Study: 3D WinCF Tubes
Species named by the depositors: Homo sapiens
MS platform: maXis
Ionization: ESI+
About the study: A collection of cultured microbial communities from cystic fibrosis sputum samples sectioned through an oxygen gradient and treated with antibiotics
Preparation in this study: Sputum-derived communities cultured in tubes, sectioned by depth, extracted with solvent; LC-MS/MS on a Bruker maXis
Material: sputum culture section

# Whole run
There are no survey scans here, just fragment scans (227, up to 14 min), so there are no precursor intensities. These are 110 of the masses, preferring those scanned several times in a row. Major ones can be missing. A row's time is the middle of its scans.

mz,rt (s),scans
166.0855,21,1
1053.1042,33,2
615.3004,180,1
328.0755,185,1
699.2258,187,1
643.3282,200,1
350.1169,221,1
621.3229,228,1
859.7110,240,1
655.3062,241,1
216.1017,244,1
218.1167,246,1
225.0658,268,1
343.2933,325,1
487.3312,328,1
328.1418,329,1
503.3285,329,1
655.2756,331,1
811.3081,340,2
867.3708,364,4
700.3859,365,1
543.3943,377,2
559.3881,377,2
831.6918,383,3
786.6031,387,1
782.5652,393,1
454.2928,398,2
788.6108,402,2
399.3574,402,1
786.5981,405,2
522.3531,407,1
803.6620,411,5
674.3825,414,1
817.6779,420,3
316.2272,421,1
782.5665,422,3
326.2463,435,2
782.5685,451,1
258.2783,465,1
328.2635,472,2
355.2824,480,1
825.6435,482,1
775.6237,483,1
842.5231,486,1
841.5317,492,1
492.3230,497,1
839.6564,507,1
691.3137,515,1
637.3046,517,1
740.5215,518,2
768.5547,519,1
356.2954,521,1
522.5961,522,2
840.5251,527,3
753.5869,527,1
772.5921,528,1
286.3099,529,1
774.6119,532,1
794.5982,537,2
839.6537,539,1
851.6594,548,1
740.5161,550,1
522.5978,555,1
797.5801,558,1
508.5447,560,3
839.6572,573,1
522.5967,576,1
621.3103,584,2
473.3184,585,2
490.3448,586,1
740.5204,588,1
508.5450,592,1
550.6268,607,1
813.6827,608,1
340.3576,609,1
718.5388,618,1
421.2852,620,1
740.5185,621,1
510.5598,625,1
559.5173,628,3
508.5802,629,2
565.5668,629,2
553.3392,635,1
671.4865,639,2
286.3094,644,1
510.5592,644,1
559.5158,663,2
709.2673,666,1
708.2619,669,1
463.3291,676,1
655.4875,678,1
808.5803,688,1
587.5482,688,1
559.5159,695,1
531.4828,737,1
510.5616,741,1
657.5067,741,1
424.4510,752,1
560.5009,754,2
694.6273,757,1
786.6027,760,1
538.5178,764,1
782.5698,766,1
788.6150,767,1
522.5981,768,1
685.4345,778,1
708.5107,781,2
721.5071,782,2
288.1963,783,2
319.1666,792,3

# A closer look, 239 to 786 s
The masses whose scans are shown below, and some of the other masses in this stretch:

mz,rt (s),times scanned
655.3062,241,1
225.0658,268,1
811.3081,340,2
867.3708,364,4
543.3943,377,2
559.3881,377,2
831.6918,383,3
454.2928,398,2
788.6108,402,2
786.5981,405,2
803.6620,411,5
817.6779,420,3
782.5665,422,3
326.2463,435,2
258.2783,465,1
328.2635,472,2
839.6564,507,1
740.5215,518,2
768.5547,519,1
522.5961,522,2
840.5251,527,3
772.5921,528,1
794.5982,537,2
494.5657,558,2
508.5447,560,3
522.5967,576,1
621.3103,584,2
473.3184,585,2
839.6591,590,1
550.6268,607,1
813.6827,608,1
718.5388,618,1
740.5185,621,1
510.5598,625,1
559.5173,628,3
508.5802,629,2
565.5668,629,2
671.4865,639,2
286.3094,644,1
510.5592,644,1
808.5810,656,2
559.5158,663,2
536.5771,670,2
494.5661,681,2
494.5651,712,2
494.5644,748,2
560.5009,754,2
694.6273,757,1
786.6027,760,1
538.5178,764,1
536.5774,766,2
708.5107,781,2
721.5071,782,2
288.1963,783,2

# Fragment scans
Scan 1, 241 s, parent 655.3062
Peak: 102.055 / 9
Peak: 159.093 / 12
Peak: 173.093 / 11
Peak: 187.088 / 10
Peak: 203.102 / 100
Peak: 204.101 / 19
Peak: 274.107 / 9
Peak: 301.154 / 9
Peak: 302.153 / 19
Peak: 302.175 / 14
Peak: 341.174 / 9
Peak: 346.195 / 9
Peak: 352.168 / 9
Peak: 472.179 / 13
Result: By mass alone: 102.055 C4H8NO2+.

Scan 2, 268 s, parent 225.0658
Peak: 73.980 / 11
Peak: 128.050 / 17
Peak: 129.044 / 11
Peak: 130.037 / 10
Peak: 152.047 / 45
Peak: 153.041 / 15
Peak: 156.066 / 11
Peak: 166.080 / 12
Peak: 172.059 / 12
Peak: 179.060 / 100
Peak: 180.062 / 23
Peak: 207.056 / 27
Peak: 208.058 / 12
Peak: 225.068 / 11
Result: [M+H]+ of C13H8N2O2; best candidate, uncertain: phenazine-1-carboxylic acid, O=C(O)c1cccc2nc3ccccc3nc12.

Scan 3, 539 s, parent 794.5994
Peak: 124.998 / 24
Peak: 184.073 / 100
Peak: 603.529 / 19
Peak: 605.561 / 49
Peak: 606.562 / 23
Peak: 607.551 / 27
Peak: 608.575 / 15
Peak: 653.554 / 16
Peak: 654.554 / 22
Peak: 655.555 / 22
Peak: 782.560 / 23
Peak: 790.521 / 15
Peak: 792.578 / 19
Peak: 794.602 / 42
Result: Likely the lipid PC O-38:5 (C46H84NO7P, [M+H]+). A better scan would help confirm this. Confidence 0.71.
Fragment ions:
124.998 C2H6O4P+
608.575 C42H74NO+
654.554 C39H77NO4P+
794.602 C46H85NO7P+ precursor

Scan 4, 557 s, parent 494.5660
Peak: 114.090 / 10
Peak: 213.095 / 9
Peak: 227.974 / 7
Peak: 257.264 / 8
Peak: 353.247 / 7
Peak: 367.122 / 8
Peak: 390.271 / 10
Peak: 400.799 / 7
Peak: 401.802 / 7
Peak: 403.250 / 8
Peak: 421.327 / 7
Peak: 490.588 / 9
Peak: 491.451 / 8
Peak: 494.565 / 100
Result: Best ion formula, uncertain: C34H72N+. A better scan would help confirm this.

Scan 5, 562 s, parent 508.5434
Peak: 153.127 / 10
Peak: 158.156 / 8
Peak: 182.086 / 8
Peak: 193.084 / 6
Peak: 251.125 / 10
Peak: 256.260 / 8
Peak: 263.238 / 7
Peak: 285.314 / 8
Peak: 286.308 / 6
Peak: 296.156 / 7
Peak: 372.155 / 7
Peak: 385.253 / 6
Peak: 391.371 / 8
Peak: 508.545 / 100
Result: Best ion formula, uncertain: C34H70NO+. A better scan would help confirm this.

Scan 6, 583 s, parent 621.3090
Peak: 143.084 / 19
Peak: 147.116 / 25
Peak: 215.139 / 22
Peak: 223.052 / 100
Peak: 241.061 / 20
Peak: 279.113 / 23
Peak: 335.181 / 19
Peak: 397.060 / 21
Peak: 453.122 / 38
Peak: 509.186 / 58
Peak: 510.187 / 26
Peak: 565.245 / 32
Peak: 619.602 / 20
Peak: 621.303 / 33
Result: Ion C33H51O7P2+, likely [M+H]+ of C33H50O7P2; structure open. A better scan would help confirm this. Confidence 0.92.
Candidates for C33H50O7P2 [M+H]+, with the chance of each:
CC(C)(C)c1ccc(OP2OCC3(CO2)COP(=O)(Oc2ccc(C(C)(C)C)cc2C(C)(C)C)OC3)c(C(C)(C)C)c1, p=0.40
none of these, p=0.60
Fragment ions:
143.084 C11H11+
147.116 C11H15+
241.061 C11H14O4P+
335.181 C26H23+
397.060 C17H19O7P2+
453.122 C21H27O7P2+
509.186 C25H35O7P2+
565.245 C29H43O7P2+ (C4H8 lost)
621.303 C33H51O7P2+ precursor

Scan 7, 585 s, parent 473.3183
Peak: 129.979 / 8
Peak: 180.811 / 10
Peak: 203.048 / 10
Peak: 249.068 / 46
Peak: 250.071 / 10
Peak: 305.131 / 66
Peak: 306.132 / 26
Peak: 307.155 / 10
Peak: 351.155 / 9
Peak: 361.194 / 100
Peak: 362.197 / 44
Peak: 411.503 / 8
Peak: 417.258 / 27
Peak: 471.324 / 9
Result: Ion C29H46O3P+, likely [M+H]+ of C29H45O3P; structure open. Confidence 0.89. Likely class: Benzene and substituted derivatives.
Candidates for C29H45O3P [M+H]+, with the chance of each:
CC(C)(C)c1ccc(OP(C)(=O)Oc2ccc(C(C)(C)C)cc2C(C)(C)C)c(C(C)(C)C)c1, p=0.25
bis(2,4-ditert-butylphenyl) methyl phosphite, COP(Oc1ccc(C(C)(C)C)cc1C(C)(C)C)Oc1ccc(C(C)(C)C)cc1C(C)(C)C, p=0.14
Cc1cc(C(C)(C)C)c(OP(O)Oc2ccc(C(C)(C)C)cc2C(C)(C)C)c(C(C)(C)C)c1, p=0.11
none of these, p=0.50
Fragment ions:
305.131 C17H22O3P+
361.194 C21H30O3P+

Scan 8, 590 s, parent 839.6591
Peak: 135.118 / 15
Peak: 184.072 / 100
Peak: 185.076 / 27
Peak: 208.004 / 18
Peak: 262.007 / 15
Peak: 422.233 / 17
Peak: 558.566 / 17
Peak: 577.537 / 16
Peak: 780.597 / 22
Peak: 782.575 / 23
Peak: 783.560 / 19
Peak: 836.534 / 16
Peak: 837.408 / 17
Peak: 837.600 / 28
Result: Best ion formula, uncertain: C46H93N2NaO7P+. This ion alone may not settle the call.

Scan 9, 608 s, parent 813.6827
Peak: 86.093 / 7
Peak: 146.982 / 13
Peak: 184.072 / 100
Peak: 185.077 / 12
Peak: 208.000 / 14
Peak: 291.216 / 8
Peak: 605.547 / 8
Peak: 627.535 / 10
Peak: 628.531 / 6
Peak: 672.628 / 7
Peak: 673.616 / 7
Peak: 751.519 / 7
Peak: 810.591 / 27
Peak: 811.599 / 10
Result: Ion C47H94N2O6P+, likely [M+H]+ of C47H93N2O6P; structure open. Confidence 0.85.
Fragment ions:
146.982 C4H4O4P+
208.000 C5H7NO6P+
672.628 C44H82NO3+

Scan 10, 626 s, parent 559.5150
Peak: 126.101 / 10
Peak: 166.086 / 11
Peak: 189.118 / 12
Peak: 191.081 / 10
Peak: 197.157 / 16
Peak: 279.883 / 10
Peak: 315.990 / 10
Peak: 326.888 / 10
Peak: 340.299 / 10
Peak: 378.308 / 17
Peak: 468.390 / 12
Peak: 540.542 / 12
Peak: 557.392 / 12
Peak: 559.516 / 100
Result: Best ion formula, uncertain: C34H68N2NaO2+. This ion alone may not settle the call.

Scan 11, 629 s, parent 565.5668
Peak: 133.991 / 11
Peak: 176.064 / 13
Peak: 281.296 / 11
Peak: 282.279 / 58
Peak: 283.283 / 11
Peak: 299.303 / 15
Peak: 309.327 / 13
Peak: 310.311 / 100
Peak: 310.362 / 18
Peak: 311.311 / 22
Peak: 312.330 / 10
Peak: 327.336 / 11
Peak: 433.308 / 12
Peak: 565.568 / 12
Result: Best ion formula, uncertain: C36H73N2O2+. Confidence 0.57.
Candidates for C36H72N2O2 [M+H]+, with the chance of each:
N-[2-(hexadecanoylamino)ethyl]octadecanamide, CCCCCCCCCCCCCCCCCC(=O)NCCNC(=O)CCCCCCCCCCCCCCC, p=0.20
N-[4-(hexadecanoylamino)butyl]hexadecanamide, CCCCCCCCCCCCCCCC(=O)NCCCCNC(=O)CCCCCCCCCCCCCCC, p=0.08
none of these, p=0.72
Fragment ions:
281.296 C18H37N2+
282.279 C18H36NO+
299.303 C18H39N2O+
309.327 C20H41N2+
310.311 C20H40NO+
327.336 C20H43N2O+
565.568 C36H73N2O2+ precursor

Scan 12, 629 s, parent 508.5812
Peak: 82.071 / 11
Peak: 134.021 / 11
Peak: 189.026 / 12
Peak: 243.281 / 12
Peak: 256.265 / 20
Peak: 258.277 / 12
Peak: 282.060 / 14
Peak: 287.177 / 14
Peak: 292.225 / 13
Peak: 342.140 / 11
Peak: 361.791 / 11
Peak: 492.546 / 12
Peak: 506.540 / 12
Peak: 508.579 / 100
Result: Best ion formula, uncertain: C35H74N+. A better scan would help confirm this. Some main peaks are unassigned, so the spectrum may be mixed.

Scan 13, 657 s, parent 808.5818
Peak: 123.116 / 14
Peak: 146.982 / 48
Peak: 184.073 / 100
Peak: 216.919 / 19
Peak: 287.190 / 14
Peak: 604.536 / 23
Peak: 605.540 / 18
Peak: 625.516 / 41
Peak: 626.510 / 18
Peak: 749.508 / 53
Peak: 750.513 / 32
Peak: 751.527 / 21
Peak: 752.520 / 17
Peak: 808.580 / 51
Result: Best ion formula, uncertain: C44H84NNaO8P+. Confidence 0.78. Likely class: Glycerophospholipids.
Fragment ions:
123.116 C9H15+
749.508 C41H75NaO8P+ (C3H9N lost)
751.527 C41H77NaO8P+ (C3H7N lost)
752.520 C40H76NNaO8P+ (C4H8 lost)
808.580 C44H84NNaO8P+ precursor

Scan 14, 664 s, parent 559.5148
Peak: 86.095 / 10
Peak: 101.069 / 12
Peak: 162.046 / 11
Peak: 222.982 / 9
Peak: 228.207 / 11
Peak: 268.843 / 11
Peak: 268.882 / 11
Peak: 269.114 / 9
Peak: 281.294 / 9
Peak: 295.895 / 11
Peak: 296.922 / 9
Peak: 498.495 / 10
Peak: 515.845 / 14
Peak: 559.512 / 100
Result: Best ion formula, uncertain: C34H68N2NaO2+. This ion alone may not settle the call.

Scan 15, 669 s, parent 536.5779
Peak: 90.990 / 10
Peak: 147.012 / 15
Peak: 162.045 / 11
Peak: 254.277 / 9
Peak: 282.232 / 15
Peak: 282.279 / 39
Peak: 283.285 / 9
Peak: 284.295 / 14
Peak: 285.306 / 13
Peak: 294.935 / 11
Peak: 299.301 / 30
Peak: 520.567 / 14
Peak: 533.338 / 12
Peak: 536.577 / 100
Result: Best ion formula, uncertain: C36H74NO+. A better scan would help confirm this.

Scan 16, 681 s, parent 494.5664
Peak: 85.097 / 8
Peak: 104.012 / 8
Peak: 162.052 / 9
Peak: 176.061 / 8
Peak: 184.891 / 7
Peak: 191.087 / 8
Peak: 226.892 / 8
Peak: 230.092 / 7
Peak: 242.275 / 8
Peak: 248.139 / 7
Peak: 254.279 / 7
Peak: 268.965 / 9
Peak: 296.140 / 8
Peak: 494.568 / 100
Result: Best ion formula, uncertain: C34H72N+. A better scan would help confirm this.

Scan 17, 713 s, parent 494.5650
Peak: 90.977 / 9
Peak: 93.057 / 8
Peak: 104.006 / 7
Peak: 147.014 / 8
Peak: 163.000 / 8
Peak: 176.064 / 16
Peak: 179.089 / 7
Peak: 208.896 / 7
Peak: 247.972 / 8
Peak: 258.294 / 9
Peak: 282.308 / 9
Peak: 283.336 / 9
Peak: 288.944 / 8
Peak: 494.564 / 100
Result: Best ion formula, uncertain: C34H72N+. A better scan would help confirm this.

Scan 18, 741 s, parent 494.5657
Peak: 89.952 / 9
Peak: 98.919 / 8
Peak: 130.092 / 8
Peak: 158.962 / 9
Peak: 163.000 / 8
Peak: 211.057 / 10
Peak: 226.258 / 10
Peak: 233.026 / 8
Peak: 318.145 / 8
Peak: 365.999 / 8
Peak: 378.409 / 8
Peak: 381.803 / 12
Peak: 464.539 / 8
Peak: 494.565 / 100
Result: Best ion formula, uncertain: C34H72N+.

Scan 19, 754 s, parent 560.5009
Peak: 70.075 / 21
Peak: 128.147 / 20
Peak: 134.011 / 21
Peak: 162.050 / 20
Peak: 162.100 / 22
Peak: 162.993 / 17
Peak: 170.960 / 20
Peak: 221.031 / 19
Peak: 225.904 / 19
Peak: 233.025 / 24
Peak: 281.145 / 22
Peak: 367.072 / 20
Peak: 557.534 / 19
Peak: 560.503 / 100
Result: The ion is C34H67NNaO3+. This ion alone may not settle the call.

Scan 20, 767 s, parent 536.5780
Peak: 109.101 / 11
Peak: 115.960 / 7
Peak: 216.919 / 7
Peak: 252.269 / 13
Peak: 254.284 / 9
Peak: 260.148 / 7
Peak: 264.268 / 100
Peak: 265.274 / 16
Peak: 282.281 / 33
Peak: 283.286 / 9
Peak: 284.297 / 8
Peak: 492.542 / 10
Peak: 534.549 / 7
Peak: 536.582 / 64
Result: Ranked ion formulas (unconfirmed): C36H74NO+ 0.65. The first would be C36H73NO as [M+H]+. If C36H74NO+: assigned ions: 282.281 C18H36NO+, 264.268 C18H34N+, 254.284 C17H36N+, 252.269 C17H34N+, 109.101 C8H13+.

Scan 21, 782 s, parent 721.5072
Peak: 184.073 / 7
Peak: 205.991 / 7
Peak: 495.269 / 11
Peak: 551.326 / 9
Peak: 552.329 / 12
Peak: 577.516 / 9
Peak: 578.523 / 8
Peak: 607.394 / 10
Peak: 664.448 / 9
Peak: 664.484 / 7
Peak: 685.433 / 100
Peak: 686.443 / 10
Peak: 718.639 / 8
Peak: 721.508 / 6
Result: Best ion formula, uncertain: C38H74O10P+. A better scan would help confirm this. Some main peaks are unassigned, so the spectrum may be mixed.

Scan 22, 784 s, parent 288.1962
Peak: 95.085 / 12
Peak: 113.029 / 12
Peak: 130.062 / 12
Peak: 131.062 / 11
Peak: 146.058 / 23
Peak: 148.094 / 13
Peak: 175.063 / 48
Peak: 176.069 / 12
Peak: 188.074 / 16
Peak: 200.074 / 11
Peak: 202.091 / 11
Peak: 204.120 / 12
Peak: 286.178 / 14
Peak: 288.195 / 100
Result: The ion is C18H26NO2+.

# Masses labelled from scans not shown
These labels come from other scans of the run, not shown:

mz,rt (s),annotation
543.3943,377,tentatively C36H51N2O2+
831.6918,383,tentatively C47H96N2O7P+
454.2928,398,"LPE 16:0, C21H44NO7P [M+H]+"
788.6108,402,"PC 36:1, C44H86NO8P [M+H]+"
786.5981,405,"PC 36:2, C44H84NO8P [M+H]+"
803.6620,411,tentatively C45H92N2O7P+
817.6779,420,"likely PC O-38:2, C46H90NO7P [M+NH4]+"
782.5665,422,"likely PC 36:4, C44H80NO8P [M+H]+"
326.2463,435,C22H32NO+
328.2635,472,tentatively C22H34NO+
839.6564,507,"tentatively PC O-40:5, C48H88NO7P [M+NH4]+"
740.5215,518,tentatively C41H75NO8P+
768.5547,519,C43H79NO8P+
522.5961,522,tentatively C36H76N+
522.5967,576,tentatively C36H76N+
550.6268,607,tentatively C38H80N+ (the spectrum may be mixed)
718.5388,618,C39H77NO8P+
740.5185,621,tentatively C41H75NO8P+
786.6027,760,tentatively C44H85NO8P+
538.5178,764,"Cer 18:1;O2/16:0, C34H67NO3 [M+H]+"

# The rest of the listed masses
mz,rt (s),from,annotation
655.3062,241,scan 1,unknown
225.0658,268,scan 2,"tentatively phenazine-1-carboxylic acid, C13H8N2O2 [M+H]+"
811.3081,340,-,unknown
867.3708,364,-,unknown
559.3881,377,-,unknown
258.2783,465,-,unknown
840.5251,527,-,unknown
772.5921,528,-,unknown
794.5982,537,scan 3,"likely PC O-38:5, C46H84NO7P [M+H]+"
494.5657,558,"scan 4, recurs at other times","tentatively C34H72N+ (perhaps background, or a peak's tail)"
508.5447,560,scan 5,tentatively C34H70NO+
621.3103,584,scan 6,probably C33H50O7P2 [M+H]+
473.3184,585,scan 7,probably C29H45O3P [M+H]+
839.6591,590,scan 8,tentatively C46H93N2NaO7P+
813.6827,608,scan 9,probably C47H93N2O6P [M+H]+
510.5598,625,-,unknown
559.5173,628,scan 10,tentatively C34H68N2NaO2+
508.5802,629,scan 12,tentatively C35H74N+ (the spectrum may be mixed)
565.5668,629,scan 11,tentatively C36H73N2O2+
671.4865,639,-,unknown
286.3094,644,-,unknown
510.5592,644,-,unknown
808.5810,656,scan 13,tentatively C44H84NNaO8P+
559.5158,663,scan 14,tentatively C34H68N2NaO2+
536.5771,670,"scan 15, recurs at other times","tentatively C36H74NO+ (perhaps background, or a peak's tail)"
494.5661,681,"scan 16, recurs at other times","tentatively C34H72N+ (perhaps background, or a peak's tail)"
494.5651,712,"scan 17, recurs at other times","tentatively C34H72N+ (perhaps background, or a peak's tail)"
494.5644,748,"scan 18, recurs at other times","tentatively C34H72N+ (perhaps background, or a peak's tail)"
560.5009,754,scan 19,probably C34H67NNaO3+
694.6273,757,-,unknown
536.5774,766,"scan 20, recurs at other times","unknown (perhaps background, or a peak's tail)"
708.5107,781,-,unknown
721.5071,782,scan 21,tentatively C38H74O10P+ (the spectrum may be mixed)
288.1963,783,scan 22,probably C18H26NO2+